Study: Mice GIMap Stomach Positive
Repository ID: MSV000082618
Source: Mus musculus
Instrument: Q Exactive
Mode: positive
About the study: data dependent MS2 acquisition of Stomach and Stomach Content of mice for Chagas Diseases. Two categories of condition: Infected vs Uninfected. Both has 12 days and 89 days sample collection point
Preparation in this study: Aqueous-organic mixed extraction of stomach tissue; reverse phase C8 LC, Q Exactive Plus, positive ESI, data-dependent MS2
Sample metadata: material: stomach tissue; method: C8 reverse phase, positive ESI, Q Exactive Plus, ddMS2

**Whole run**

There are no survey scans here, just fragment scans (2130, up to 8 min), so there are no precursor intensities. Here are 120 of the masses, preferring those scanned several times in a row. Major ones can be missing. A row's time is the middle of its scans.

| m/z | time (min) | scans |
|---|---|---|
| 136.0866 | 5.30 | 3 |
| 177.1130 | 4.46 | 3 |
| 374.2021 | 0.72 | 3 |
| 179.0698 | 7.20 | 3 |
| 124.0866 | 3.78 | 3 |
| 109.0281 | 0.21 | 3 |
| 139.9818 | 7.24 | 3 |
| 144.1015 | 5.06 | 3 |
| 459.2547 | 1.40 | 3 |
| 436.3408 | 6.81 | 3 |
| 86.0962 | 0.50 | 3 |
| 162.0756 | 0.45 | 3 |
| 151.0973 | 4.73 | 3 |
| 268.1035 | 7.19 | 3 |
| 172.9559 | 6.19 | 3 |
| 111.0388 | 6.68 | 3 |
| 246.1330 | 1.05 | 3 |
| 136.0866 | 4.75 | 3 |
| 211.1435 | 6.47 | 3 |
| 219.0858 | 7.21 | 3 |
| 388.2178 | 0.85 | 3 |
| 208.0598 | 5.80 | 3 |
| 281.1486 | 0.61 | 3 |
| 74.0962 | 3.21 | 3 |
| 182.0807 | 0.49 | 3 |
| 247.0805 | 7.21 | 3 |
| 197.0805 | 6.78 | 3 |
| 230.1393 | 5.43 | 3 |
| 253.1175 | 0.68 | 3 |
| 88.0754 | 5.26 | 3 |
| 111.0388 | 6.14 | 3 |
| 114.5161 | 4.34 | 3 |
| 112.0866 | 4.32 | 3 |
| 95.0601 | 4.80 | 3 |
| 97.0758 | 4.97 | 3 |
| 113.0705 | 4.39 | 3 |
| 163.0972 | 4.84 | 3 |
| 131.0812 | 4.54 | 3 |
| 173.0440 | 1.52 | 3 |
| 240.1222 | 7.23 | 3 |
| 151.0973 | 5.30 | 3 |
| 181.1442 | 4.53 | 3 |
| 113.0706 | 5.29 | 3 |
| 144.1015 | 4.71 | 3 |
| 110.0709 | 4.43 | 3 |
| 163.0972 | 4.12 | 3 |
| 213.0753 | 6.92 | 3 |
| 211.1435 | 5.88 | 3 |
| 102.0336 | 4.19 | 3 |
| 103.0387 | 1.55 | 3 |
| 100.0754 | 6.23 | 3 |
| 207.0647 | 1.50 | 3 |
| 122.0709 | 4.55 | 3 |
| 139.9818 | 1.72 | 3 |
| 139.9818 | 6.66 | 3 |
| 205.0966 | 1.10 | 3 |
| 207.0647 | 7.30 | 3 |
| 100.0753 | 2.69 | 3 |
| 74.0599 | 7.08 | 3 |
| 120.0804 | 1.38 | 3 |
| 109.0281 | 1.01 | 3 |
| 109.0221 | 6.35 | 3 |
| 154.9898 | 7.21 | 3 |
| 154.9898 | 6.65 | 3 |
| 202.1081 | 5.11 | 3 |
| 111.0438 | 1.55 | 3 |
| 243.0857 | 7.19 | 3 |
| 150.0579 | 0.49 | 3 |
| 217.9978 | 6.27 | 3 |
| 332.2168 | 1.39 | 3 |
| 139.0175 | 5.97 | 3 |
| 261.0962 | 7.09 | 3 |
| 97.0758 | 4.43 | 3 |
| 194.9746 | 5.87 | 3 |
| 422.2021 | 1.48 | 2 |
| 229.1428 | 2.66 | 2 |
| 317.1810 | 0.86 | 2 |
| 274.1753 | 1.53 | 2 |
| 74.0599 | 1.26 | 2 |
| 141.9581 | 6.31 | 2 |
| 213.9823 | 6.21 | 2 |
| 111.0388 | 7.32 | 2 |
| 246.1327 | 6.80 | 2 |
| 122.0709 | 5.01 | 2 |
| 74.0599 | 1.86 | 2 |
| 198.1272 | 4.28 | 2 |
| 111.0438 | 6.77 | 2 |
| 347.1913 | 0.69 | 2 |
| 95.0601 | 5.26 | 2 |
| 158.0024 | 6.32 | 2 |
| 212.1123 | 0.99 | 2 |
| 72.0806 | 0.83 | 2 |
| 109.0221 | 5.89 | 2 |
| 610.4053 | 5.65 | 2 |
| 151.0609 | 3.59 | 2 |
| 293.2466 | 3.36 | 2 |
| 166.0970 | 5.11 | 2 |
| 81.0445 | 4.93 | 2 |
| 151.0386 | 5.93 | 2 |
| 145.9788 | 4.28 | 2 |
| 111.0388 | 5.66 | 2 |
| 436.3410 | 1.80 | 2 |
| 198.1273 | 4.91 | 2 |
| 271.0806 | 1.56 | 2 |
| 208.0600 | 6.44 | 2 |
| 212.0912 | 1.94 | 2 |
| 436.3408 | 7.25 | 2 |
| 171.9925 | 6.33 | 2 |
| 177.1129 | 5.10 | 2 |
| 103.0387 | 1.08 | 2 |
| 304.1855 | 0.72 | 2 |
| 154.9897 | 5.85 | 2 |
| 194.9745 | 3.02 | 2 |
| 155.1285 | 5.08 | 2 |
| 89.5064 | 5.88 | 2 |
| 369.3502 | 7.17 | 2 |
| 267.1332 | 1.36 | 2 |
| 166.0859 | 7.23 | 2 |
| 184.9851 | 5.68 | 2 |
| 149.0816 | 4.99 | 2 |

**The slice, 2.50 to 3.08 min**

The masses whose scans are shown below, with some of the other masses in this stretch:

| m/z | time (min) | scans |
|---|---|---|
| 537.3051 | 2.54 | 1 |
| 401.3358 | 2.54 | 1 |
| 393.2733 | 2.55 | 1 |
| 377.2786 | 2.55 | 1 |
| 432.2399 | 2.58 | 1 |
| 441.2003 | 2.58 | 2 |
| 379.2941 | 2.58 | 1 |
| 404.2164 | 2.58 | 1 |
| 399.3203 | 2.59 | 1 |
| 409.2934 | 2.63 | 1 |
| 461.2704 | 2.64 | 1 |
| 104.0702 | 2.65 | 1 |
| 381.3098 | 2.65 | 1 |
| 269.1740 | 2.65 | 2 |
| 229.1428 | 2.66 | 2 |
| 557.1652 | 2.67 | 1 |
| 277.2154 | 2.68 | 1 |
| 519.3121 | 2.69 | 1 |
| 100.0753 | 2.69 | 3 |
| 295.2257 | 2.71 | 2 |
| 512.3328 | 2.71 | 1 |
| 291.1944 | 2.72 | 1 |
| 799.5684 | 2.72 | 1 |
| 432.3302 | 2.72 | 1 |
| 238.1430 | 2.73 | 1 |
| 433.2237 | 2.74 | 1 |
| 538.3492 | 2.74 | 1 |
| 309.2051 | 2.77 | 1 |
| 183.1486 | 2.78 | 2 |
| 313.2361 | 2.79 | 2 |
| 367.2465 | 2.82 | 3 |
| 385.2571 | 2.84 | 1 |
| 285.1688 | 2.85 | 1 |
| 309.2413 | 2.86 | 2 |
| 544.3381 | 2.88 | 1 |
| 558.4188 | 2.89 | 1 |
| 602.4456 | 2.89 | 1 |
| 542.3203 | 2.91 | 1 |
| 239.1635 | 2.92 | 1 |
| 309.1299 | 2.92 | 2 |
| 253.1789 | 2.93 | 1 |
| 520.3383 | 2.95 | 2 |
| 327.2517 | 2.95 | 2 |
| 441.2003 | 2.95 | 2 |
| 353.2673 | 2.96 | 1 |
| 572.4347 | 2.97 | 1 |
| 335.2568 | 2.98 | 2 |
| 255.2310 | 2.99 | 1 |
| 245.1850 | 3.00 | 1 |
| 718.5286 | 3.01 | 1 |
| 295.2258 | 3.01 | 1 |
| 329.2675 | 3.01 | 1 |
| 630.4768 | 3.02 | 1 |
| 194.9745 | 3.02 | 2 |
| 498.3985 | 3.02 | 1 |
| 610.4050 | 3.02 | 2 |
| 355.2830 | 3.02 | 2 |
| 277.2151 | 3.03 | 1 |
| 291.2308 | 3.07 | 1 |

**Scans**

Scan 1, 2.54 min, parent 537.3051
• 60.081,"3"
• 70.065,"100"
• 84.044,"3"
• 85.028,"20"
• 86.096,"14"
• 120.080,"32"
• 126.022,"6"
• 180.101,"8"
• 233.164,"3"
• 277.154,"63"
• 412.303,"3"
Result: The ion is C30H41N4O5+. Estimated probability 0.99.
Annotated peaks:
  70.065 C4H8N+
  85.028 C4H5O2+
  86.096 C5H12N+
  120.080 C8H10N+
  180.101 C10H14NO2+
  277.154 C15H21N2O3+

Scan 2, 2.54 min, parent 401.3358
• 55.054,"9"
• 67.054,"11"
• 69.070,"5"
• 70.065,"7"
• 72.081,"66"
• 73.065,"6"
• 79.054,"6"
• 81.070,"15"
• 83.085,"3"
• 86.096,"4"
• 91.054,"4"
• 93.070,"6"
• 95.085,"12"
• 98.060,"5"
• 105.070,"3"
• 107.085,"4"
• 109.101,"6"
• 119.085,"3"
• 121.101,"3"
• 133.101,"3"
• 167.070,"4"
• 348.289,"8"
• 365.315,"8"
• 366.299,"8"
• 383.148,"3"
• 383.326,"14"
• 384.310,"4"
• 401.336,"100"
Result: Likely formula C22H44N2O4 ([M+H]+, ion C22H45N2O4+). Estimated probability 0.89.
Annotated peaks:
  55.054 C4H7+
  67.054 C5H7+
  69.070 C5H9+
  70.065 C4H8N+
  72.081 C4H10N+
  73.065 C4H9O+
  79.054 C6H7+
  81.070 C6H9+
  83.085 C6H11+
  86.096 C5H12N+
  91.054 C7H7+
  93.070 C7H9+
  95.085 C7H11+
  98.060 C5H8NO+
  105.070 C8H9+
  107.085 C8H11+
  109.101 C8H13+
  119.085 C9H11+
  121.101 C9H13+
  133.101 C10H13+
  167.070 C9H11O3+
  348.289 C22H38NO2+ (2 H2O + NH3 lost)
  365.315 C22H41N2O2+ (2 H2O lost)
  366.299 C22H40NO3+ (H2O + NH3 lost)
  383.326 C22H43N2O3+ (H2O lost)
  384.310 C22H42NO4+ (NH3 lost)
  401.336 precursor

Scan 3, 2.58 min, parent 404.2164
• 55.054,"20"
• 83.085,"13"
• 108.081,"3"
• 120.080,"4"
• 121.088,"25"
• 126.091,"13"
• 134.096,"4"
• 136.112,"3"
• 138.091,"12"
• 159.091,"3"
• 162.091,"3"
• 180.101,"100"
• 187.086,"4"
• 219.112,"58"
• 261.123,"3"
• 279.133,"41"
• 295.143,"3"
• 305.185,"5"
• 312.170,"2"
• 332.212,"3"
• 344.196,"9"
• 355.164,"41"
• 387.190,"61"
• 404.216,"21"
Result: The ion is C21H30N3O5+. Estimated probability 0.90.
Annotated peaks:
  55.054 C4H7+
  83.085 C6H11+
  121.088 C8H11N+•
  126.091 C7H12NO+
  134.096 C9H12N+
  138.091 C8H12NO+
  180.101 C10H14NO2+
  219.112 C12H15N2O2+ (C9H15NO3 lost)
  279.133 C14H19N2O4+ (C7H11NO lost)
  305.185 C17H25N2O3+ (C4H5NO2 lost)
  344.196 C19H26N3O3+ (C2H4O2 lost)
  355.164 C20H23N2O4+
  387.190 C21H27N2O5+ (NH3 lost)
  404.216 precursor

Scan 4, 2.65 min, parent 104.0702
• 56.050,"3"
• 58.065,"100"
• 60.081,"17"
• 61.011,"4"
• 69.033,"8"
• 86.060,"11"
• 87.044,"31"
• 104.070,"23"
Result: Likely formula C4H9NO2 ([M+H]+, ion C4H10NO2+). Estimated probability 0.88.
Annotated peaks:
  58.065 C3H8N+ (CH2O2 lost)
  60.081 C3H10N+ (CO2 lost)
  69.033 C4H5O+ (H2O + NH3 lost)
  86.060 C4H8NO+ (H2O lost)
  87.044 C4H7O2+ (NH3 lost)
  104.070 precursor

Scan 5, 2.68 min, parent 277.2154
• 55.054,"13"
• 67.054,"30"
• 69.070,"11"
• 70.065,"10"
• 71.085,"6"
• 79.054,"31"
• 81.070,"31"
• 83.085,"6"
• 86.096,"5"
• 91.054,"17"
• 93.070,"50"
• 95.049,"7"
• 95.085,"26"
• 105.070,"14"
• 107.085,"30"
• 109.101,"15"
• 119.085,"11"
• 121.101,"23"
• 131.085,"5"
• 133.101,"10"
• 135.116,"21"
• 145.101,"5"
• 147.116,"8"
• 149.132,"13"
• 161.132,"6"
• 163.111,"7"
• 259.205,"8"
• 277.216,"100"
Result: Lipid FA 18:4 (C18H28O2, [M+H]+), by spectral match. Belongs to fatty acid.
Annotated peaks:
  55.054 C4H7+
  67.054 C5H7+
  69.070 C5H9+
  71.085 C5H11+
  79.054 C6H7+ (C12H22O2 lost)
  81.070 C6H9+ (C12H20O2 lost)
  83.085 C6H11+ (C12H18O2 lost)
  91.054 C7H7+ (C11H22O2 lost)
  93.070 C7H9+ (C11H20O2 lost)
  95.049 C6H7O+ (C12H22O lost)
  95.085 C7H11+ (C11H18O2 lost)
  105.070 C8H9+ (C10H20O2 lost)
  107.085 C8H11+ (C10H18O2 lost)
  109.101 C8H13+ (C10H16O2 lost)
  119.085 C9H11+ (C9H18O2 lost)
  121.101 C9H13+ (C9H16O2 lost)
  131.085 C10H11+ (C8H18O2 lost)
  133.101 C10H13+ (C8H16O2 lost)
  135.116 C10H15+ (C8H14O2 lost)
  145.101 C11H13+ (C7H16O2 lost)
  147.116 C11H15+ (C7H14O2 lost)
  149.132 C11H17+ (C7H12O2 lost)
  161.132 C12H17+ (C6H12O2 lost)
  163.111 C11H15O+ (C7H14O lost)
  259.205 C18H27O+ (H2O lost)
  277.216 precursor

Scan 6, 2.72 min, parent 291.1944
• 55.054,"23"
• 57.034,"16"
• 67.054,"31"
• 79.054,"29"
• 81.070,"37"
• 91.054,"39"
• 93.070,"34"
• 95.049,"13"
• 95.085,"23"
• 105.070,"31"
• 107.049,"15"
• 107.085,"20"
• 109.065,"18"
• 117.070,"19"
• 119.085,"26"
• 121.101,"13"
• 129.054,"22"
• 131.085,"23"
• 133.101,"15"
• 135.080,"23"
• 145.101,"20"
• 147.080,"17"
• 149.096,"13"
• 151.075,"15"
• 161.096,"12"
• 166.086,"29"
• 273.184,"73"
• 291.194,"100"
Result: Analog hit: FA 18:2;O3 | [M+H-2H2O]+ | delta -2.0157 | -H2. That gives C18H27O3+. The formula is firmer than the structure.
Annotated peaks:
  55.054 C4H7+
  67.054 C5H7+
  79.054 C6H7+
  81.070 C6H9+
  91.054 C7H7+
  93.070 C7H9+ (C11H18O3 lost)
  95.049 C6H7O+ (C12H20O2 lost)
  95.085 C7H11+ (C11H16O3 lost)
  105.070 C8H9+ (C10H18O3 lost)
  107.049 C7H7O+ (C11H20O2 lost)
  107.085 C8H11+ (C10H16O3 lost)
  109.065 C7H9O+ (C11H18O2 lost)
  117.070 C9H9+ (C9H18O3 lost)
  119.085 C9H11+ (C9H16O3 lost)
  121.101 C9H13+ (C9H14O3 lost)
  131.085 C10H11+ (C8H16O3 lost)
  133.101 C10H13+ (C8H14O3 lost)
  135.080 C9H11O+ (C9H16O2 lost)
  145.101 C11H13+ (C7H14O3 lost)
  147.080 C10H11O+ (C8H16O2 lost)
  149.096 C10H13O+ (C8H14O2 lost)
  161.096 C11H13O+ (C7H14O2 lost)
  273.184 C18H25O2+ (H2O lost)
  291.194 precursor

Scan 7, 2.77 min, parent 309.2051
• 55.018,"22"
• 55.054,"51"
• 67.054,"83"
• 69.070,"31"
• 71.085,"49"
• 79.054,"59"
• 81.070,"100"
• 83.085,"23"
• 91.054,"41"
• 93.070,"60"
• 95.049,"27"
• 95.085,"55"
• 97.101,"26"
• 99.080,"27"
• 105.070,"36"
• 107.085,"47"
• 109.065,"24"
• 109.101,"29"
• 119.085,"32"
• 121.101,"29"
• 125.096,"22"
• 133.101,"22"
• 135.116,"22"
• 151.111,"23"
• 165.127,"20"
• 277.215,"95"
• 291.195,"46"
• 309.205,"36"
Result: The ion is C18H29O4+. Estimated probability 1.00.
Annotated peaks:
  55.018 C3H3O+
  55.054 C4H7+
  67.054 C5H7+
  69.070 C5H9+
  71.085 C5H11+
  79.054 C6H7+
  81.070 C6H9+
  83.085 C6H11+
  91.054 C7H7+
  93.070 C7H9+
  95.049 C6H7O+
  95.085 C7H11+
  97.101 C7H13+
  99.080 C6H11O+
  105.070 C8H9+
  107.085 C8H11+
  109.065 C7H9O+
  109.101 C8H13+
  119.085 C9H11+ (C9H18O4 lost)
  121.101 C9H13+ (C9H16O4 lost)
  125.096 C8H13O+ (C10H16O3 lost)
  133.101 C10H13+ (C8H16O4 lost)
  135.116 C10H15+ (C8H14O4 lost)
  151.111 C10H15O+ (C8H14O3 lost)
  165.127 C11H17O+ (C7H12O3 lost)
  291.195 C18H27O3+ (H2O lost)
  309.205 precursor

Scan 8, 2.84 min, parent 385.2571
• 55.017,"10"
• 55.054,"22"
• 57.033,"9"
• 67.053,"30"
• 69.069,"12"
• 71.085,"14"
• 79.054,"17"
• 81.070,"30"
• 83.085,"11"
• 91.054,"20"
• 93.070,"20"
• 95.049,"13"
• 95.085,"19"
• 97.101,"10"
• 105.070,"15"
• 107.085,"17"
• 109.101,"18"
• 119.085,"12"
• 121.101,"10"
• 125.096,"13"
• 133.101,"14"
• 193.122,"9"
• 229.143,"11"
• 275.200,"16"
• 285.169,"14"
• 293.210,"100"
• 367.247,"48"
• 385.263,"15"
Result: The ion is C21H37O6+. Estimated probability 1.00.
Annotated peaks:
  55.017 C3H3O+
  55.054 C4H7+
  57.033 C3H5O+
  67.053 C5H7+
  69.069 C5H9+
  71.085 C5H11+
  79.054 C6H7+
  81.070 C6H9+
  83.085 C6H11+
  91.054 C7H7+
  93.070 C7H9+
  95.049 C6H7O+
  95.085 C7H11+
  97.101 C7H13+
  105.070 C8H9+
  107.085 C8H11+
  109.101 C8H13+
  119.085 C9H11+
  121.101 C9H13+
  125.096 C8H13O+
  133.101 C10H13+
  193.122 C12H17O2+ (C9H20O4 lost)
  229.143 C12H21O4+ (C9H16O2 lost)
  275.200 C18H27O2+
  285.169 C15H25O5+ (C6H12O lost)
  293.210 C18H29O3+ (C3H8O3 lost)
  367.247 C21H35O5+ (H2O lost)

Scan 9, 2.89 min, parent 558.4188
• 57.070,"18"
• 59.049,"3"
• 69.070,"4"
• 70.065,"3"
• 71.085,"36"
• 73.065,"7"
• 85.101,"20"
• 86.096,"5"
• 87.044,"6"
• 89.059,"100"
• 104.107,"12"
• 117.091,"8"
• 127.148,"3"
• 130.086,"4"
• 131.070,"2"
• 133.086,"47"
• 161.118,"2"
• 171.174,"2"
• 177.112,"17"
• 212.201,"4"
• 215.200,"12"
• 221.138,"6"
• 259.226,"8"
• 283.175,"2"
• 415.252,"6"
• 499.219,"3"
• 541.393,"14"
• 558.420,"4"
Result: The ion is C27H60NO10+. Estimated probability 1.00. Class: Organooxygen compounds.
Annotated peaks:
  57.070 C4H9+
  71.085 C5H11+
  73.065 C4H9O+
  85.101 C6H13+
  87.044 C4H7O2+
  89.059 C4H9O2+
  117.091 C6H13O2+
  133.086 C6H13O3+
  177.112 C8H17O4+
  215.200 C13H27O2+
  221.138 C10H21O5+
  259.226 C15H31O3+
  415.252 C18H39O10+ (C9H21N lost)
  541.393 C27H57O10+ (NH3 lost)
  558.420 precursor

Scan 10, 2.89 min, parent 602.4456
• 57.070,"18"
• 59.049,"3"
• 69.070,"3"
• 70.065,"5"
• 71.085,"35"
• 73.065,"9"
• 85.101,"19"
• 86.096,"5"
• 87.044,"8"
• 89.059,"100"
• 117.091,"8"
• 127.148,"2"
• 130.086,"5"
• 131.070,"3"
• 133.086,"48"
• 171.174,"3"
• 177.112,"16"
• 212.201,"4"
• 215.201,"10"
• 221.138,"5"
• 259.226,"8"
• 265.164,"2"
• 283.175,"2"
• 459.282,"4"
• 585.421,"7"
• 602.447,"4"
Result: The ion is C29H64NO11+. Estimated probability 1.00. Class: Organooxygen compounds.
Annotated peaks:
  57.070 C4H9+
  71.085 C5H11+
  73.065 C4H9O+
  85.101 C6H13+
  87.044 C4H7O2+
  89.059 C4H9O2+
  117.091 C6H13O2+
  133.086 C6H13O3+
  177.112 C8H17O4+
  215.201 C13H27O2+
  221.138 C10H21O5+
  259.226 C15H31O3+
  585.421 C29H61O11+ (NH3 lost)
  602.447 precursor

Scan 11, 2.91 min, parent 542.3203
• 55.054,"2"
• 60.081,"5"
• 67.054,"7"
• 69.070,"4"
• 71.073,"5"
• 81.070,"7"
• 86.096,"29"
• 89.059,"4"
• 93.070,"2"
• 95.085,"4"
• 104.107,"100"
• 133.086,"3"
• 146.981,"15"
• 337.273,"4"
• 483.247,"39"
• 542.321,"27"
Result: Likely formula C26H50NO7P ([M+Na]+, ion C26H50NNaO7P+). Estimated probability 0.96. Class: Glycerophospholipids.
Annotated peaks:
  60.081 C3H10N+
  67.054 C5H7+
  81.070 C6H9+
  86.096 C5H12N+
  95.085 C7H11+
  104.107 C5H14NO+
  146.981 C2H5NaO4P+
  483.247 C23H41NaO7P+ (C3H9N lost)
  542.321 precursor

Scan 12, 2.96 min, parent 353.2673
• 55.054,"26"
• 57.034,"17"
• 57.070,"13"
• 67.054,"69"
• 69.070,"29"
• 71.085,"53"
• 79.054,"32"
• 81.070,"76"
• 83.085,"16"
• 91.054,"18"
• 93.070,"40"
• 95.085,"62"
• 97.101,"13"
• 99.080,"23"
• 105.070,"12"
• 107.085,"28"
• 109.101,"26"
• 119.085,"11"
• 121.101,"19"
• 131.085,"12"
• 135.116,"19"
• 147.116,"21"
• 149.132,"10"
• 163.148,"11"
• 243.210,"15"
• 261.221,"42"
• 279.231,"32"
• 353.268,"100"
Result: The ion is C21H37O4+. Estimated probability 1.00.
Annotated peaks:
  55.054 C4H7+
  57.034 C3H5O+
  57.070 C4H9+
  67.054 C5H7+
  69.070 C5H9+
  71.085 C5H11+
  79.054 C6H7+
  81.070 C6H9+
  83.085 C6H11+
  91.054 C7H7+
  93.070 C7H9+
  95.085 C7H11+
  97.101 C7H13+
  99.080 C6H11O+
  105.070 C8H9+
  107.085 C8H11+
  109.101 C8H13+
  119.085 C9H11+
  121.101 C9H13+
  131.085 C10H11+
  135.116 C10H15+
  147.116 C11H15+
  149.132 C11H17+
  163.148 C12H19+ (C9H18O4 lost)
  243.210 C18H27+
  261.221 C18H29O+ (C3H8O3 lost)
  279.231 C18H31O2+ (C3H6O2 lost)
  353.268 precursor

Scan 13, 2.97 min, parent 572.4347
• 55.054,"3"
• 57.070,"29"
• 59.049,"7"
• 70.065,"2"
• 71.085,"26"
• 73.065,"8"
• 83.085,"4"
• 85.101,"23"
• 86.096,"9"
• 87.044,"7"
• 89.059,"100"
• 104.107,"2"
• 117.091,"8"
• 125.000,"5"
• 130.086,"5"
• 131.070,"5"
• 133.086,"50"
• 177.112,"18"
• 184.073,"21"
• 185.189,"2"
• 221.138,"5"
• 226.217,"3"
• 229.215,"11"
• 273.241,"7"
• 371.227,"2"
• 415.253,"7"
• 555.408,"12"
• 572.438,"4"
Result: The ion is C28H62NO10+. Estimated probability 1.00. Class: Organooxygen compounds.
Annotated peaks:
  57.070 C4H9+
  59.049 C3H7O+
  71.085 C5H11+
  73.065 C4H9O+
  85.101 C6H13+
  87.044 C4H7O2+
  89.059 C4H9O2+
  117.091 C6H13O2+
  131.070 C6H11O3+
  133.086 C6H13O3+
  177.112 C8H17O4+
  221.138 C10H21O5+
  229.215 C14H29O2+
  273.241 C16H33O3+
  415.253 C18H39O10+ (C10H23N lost)
  555.408 C28H59O10+ (NH3 lost)
  572.438 precursor

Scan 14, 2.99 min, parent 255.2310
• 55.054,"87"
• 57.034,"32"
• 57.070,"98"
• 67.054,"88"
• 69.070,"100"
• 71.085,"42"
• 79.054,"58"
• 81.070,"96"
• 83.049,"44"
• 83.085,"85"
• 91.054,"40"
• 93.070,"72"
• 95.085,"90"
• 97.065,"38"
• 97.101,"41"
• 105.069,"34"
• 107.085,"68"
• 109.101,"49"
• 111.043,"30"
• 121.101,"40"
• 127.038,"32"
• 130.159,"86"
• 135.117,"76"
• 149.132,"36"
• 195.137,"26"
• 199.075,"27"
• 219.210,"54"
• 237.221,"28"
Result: The ion is C16H31O2+. Estimated probability 1.00. Class: Fatty Acyls.
Annotated peaks:
  55.054 C4H7+
  57.034 C3H5O+ (C13H26O lost)
  57.070 C4H9+ (C12H22O2 lost)
  67.054 C5H7+ (C11H24O2 lost)
  69.070 C5H9+ (C11H22O2 lost)
  71.085 C5H11+ (C11H20O2 lost)
  79.054 C6H7+
  81.070 C6H9+ (C10H22O2 lost)
  83.049 C5H7O+ (C11H24O lost)
  83.085 C6H11+ (C10H20O2 lost)
  91.054 C7H7+
  93.070 C7H9+
  95.085 C7H11+ (C9H20O2 lost)
  97.065 C6H9O+ (C10H22O lost)
  97.101 C7H13+ (C9H18O2 lost)
  105.069 C8H9+
  107.085 C8H11+
  109.101 C8H13+ (C8H18O2 lost)
  121.101 C9H13+
  135.117 C10H15+
  219.210 C16H27+ (2 H2O lost)
  237.221 C16H29O+ (H2O lost)

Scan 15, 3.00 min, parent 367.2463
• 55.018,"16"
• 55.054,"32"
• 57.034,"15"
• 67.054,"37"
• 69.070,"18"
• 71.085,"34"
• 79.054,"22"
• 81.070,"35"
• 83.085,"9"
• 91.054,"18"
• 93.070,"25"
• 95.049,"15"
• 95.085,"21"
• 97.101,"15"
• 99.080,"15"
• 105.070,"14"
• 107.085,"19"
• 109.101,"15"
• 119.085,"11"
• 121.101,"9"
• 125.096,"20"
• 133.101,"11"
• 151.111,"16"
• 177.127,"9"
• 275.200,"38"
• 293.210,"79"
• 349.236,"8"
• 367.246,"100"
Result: The ion is C21H35O5+. Estimated probability 0.96.
Annotated peaks:
  55.018 C3H3O+
  55.054 C4H7+
  57.034 C3H5O+
  67.054 C5H7+
  69.070 C5H9+
  71.085 C5H11+
  79.054 C6H7+
  81.070 C6H9+
  83.085 C6H11+
  91.054 C7H7+
  93.070 C7H9+
  95.049 C6H7O+
  95.085 C7H11+
  97.101 C7H13+
  99.080 C6H11O+
  105.070 C8H9+
  107.085 C8H11+
  109.101 C8H13+
  119.085 C9H11+
  121.101 C9H13+
  125.096 C8H13O+
  133.101 C10H13+
  151.111 C10H15O+
  177.127 C12H17O+ (C9H18O4 lost)
  275.200 C18H27O2+ (C3H8O3 lost)
  293.210 C18H29O3+ (C3H6O2 lost)
  349.236 C21H33O4+ (H2O lost)
  367.246 precursor

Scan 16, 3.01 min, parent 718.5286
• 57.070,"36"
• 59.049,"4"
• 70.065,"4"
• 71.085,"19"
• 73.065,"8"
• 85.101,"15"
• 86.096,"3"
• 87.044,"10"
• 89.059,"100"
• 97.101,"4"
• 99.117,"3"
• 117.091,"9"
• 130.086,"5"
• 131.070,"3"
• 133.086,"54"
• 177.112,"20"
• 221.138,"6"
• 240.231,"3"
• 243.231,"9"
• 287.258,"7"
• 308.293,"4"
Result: Likely formula C35H72O13 ([M+NH4]+, ion C35H76NO13+). Estimated probability 0.99. Class: Organooxygen compounds.
Candidates for C35H72O13 [M+NH4]+, with the chance of each:
  CCCCCCCCCCCOCCOCCOCCOCCOCCOCCOCCOCCOCCOCCOCCOCCO (0.48)
  other (0.52)
Annotated peaks:
  57.070 C4H9+
  59.049 C3H7O+
  71.085 C5H11+
  73.065 C4H9O+
  85.101 C6H13+
  87.044 C4H7O2+
  89.059 C4H9O2+
  117.091 C6H13O2+
  133.086 C6H13O3+
  177.112 C8H17O4+
  221.138 C10H21O5+
  243.231 C15H31O2+
  287.258 C17H35O3+
  308.293 C20H38NO+

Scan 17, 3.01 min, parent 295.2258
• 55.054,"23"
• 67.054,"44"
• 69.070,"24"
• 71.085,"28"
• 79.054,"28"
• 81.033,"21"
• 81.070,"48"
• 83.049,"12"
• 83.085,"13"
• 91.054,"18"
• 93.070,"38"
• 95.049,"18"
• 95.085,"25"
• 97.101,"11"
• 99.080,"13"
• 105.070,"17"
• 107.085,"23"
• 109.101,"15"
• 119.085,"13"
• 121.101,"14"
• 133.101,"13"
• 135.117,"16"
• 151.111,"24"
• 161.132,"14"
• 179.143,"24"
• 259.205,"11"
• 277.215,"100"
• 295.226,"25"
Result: The ion is C18H31O3+. Estimated probability 1.00.
Annotated peaks:
  55.054 C4H7+
  67.054 C5H7+
  69.070 C5H9+
  71.085 C5H11+
  79.054 C6H7+
  81.033 C5H5O+
  81.070 C6H9+
  83.049 C5H7O+
  83.085 C6H11+
  91.054 C7H7+
  93.070 C7H9+
  95.049 C6H7O+
  95.085 C7H11+
  97.101 C7H13+ (C11H18O3 lost)
  99.080 C6H11O+ (C12H20O2 lost)
  105.070 C8H9+ (C10H22O3 lost)
  107.085 C8H11+ (C10H20O3 lost)
  109.101 C8H13+ (C10H18O3 lost)
  119.085 C9H11+ (C9H20O3 lost)
  121.101 C9H13+ (C9H18O3 lost)
  133.101 C10H13+ (C8H18O3 lost)
  135.117 C10H15+ (C8H16O3 lost)
  151.111 C10H15O+ (C8H16O2 lost)
  161.132 C12H17+ (C6H14O3 lost)
  179.143 C12H19O+ (C6H12O2 lost)
  259.205 C18H27O+ (2 H2O lost)
  277.215 C18H29O2+ (H2O lost)
  295.226 precursor

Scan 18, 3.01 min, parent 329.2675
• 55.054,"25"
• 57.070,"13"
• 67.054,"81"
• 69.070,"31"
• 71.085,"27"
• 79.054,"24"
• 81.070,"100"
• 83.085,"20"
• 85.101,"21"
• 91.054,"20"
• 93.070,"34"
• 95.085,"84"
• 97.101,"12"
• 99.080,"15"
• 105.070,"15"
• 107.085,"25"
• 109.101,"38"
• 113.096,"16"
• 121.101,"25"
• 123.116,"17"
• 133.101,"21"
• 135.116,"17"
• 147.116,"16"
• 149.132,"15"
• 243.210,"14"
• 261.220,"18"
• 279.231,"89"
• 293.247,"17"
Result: Likely formula C19H36O4 ([M+H]+, ion C19H37O4+). Estimated probability 0.85.
Annotated peaks:
  55.054 C4H7+
  57.070 C4H9+
  67.054 C5H7+
  69.070 C5H9+
  71.085 C5H11+
  79.054 C6H7+
  81.070 C6H9+
  83.085 C6H11+
  85.101 C6H13+
  91.054 C7H7+
  93.070 C7H9+
  95.085 C7H11+
  97.101 C7H13+
  99.080 C6H11O+
  105.070 C8H9+
  107.085 C8H11+
  109.101 C8H13+
  113.096 C7H13O+
  121.101 C9H13+
  123.116 C9H15+
  133.101 C10H13+
  135.116 C10H15+
  147.116 C11H15+
  149.132 C11H17+
  243.210 C18H27+
  261.220 C18H29O+
  279.231 C18H31O2+
  293.247 C19H33O2+ (2 H2O lost)

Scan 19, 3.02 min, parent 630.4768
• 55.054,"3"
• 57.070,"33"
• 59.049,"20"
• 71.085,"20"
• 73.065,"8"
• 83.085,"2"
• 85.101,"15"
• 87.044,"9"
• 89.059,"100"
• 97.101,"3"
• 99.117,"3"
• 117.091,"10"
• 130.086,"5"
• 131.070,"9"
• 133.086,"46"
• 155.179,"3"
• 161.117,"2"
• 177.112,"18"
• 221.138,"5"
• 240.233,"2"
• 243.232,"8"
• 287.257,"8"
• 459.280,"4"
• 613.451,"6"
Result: The ion is C31H68NO11+. Estimated probability 1.00.
Annotated peaks:
  57.070 C4H9+
  59.049 C3H7O+
  71.085 C5H11+
  73.065 C4H9O+
  85.101 C6H13+
  87.044 C4H7O2+
  89.059 C4H9O2+
  117.091 C6H13O2+
  131.070 C6H11O3+
  133.086 C6H13O3+
  177.112 C8H17O4+
  221.138 C10H21O5+
  243.232 C15H31O2+
  287.257 C17H35O3+
  613.451 C31H65O11+ (NH3 lost)

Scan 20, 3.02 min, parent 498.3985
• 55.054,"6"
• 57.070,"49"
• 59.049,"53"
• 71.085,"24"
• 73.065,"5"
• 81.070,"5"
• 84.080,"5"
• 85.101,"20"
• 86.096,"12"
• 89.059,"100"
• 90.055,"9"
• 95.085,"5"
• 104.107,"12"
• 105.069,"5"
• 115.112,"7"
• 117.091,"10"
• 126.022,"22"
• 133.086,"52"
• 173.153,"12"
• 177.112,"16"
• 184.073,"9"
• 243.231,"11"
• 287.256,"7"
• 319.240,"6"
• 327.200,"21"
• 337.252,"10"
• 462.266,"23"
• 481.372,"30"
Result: Likely formula C25H52O8 ([M+NH4]+, ion C25H56NO8+). Estimated probability 0.93. Class: Organooxygen compounds.
Candidates for C25H52O8 [M+NH4]+, with the chance of each:
  CCCCCCCCCCCOCCOCCOCCOCCOCCOCCOCCO (0.47)
  other (0.53)
Annotated peaks:
  55.054 C4H7+
  57.070 C4H9+
  59.049 C3H7O+
  71.085 C5H11+
  73.065 C4H9O+
  81.070 C6H9+
  85.101 C6H13+
  89.059 C4H9O2+
  95.085 C7H11+
  105.069 C8H9+
  115.112 C7H15O+
  117.091 C6H13O2+
  133.086 C6H13O3+
  173.153 C10H21O2+
  177.112 C8H17O4+
  243.231 C15H31O2+
  327.200 C14H31O8+ (C11H25N lost)
  481.372 C25H53O8+ (NH3 lost)

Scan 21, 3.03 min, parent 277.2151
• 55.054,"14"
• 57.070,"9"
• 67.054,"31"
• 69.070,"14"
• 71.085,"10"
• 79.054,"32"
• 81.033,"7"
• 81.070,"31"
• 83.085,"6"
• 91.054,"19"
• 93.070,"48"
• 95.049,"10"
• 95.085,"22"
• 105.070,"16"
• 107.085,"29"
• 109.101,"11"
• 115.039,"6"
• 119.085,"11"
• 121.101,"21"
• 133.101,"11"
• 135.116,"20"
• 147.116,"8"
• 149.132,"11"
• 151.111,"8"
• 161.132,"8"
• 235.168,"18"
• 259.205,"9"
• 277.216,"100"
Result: The ion is C18H29O2+. Estimated probability 1.00.
Annotated peaks:
  55.054 C4H7+
  57.070 C4H9+
  67.054 C5H7+
  69.070 C5H9+
  71.085 C5H11+
  79.054 C6H7+ (C12H22O2 lost)
  81.033 C5H5O+ (C13H24O lost)
  81.070 C6H9+ (C12H20O2 lost)
  83.085 C6H11+ (C12H18O2 lost)
  91.054 C7H7+ (C11H22O2 lost)
  93.070 C7H9+ (C11H20O2 lost)
  95.049 C6H7O+ (C12H22O lost)
  95.085 C7H11+ (C11H18O2 lost)
  105.070 C8H9+ (C10H20O2 lost)
  107.085 C8H11+ (C10H18O2 lost)
  109.101 C8H13+ (C10H16O2 lost)
  119.085 C9H11+ (C9H18O2 lost)
  121.101 C9H13+ (C9H16O2 lost)
  133.101 C10H13+ (C8H16O2 lost)
  135.116 C10H15+ (C8H14O2 lost)
  147.116 C11H15+ (C7H14O2 lost)
  149.132 C11H17+ (C7H12O2 lost)
  151.111 C10H15O+ (C8H14O lost)
  161.132 C12H17+ (C6H12O2 lost)
  235.168 C15H23O2+ (C3H6 lost)
  259.205 C18H27O+ (H2O lost)
  277.216 precursor

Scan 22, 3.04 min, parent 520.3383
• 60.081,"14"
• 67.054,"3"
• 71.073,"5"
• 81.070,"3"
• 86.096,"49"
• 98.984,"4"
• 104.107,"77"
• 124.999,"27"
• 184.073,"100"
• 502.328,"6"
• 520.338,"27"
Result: Appears at about the same time as scan 11, and the two masses fit one molecule, C26H50NO7P, as [M+Na]+ there and [M+H]+ here. Fragments are those of a lysophosphatidylcholine. Mass fits LPC 18:2, C26H50NO7P, as [M+H]+.
Annotated peaks:
  60.081 C3H10N+
  86.096 C5H12N+
  104.107 C5H14NO+
  124.999 C2H6O4P+
  184.073 C5H15NO4P+
  502.328 C26H49NO6P+ (H2O lost)
  520.338 precursor

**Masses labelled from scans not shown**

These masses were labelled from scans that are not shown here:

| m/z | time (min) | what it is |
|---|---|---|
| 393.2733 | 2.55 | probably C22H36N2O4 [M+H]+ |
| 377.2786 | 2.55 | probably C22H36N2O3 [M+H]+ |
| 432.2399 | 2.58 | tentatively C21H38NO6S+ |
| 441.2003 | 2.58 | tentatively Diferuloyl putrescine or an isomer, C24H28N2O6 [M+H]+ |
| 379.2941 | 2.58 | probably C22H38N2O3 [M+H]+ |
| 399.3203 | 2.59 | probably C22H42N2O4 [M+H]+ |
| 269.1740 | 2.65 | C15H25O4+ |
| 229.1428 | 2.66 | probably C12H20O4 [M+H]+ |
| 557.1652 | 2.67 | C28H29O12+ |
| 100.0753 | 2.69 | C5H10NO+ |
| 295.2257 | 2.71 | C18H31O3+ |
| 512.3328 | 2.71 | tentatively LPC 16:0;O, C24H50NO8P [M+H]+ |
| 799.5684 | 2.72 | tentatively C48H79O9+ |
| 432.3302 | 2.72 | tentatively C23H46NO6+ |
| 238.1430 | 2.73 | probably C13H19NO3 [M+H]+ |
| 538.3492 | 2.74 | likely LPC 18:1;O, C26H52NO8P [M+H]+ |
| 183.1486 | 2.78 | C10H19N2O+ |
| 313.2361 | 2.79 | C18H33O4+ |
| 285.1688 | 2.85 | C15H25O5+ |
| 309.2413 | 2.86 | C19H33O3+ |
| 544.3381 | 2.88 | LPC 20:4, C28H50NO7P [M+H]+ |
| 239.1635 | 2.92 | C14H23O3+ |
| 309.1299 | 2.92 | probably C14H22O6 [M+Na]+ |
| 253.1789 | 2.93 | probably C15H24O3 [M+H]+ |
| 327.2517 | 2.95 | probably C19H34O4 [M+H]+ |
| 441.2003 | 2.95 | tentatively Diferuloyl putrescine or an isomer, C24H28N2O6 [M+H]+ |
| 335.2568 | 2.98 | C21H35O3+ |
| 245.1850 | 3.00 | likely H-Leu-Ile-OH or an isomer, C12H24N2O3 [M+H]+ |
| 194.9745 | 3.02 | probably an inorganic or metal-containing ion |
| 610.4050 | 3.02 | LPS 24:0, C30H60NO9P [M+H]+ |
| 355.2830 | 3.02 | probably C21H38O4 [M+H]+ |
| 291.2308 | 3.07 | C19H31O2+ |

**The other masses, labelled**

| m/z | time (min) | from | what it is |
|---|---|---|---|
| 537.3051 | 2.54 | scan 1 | C30H41N4O5+ |
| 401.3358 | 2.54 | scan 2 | probably C22H44N2O4 [M+H]+ |
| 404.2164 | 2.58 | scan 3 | C21H30N3O5+ |
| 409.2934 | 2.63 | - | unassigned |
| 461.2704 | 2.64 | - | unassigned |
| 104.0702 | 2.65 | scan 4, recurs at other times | probably C4H9NO2 [M+H]+ (perhaps background, or a peak's tail) |
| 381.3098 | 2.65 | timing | probably [M+H-H2O]+ of the molecule that gives 399.3203 (C22H42N2O4) |
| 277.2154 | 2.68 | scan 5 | putatively FA 18:4, C18H28O2 [M+H]+ |
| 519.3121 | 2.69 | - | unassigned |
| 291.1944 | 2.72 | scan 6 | C18H27O3+ |
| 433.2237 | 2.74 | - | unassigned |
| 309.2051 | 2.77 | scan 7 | C18H29O4+ |
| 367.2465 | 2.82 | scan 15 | C21H35O5+ |
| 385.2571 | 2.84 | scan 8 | C21H37O6+ |
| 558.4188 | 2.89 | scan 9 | C27H60NO10+ |
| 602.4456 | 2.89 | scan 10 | C29H64NO11+ |
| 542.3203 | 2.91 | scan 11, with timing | probably [M+Na]+ of the molecule that gives 520.3383 (LPC 18:2) |
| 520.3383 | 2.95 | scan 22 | LPC 18:2, C26H50NO7P [M+H]+ |
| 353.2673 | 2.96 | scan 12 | C21H37O4+ |
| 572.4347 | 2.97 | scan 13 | C28H62NO10+ |
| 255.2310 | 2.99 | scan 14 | C16H31O2+ |
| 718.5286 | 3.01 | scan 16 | probably C35H72O13 [M+NH4]+ |
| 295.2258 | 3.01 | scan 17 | C18H31O3+ |
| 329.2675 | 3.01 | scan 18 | probably C19H36O4 [M+H]+ |
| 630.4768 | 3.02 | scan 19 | C31H68NO11+ |
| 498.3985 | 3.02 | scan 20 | probably C25H52O8 [M+NH4]+ |
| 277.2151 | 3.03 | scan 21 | C18H29O2+ |

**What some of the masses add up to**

- At 2.59 min, 2 masses probably come from one molecule, C22H42N2O4: 399.3203 [M+H]+ and 381.3098 [M+H-H2O]+.
- At 2.95 min, 2 masses probably come from one molecule, LPC 18:2 (C26H50NO7P): 520.3383 [M+H]+ and 542.3203 [M+Na]+.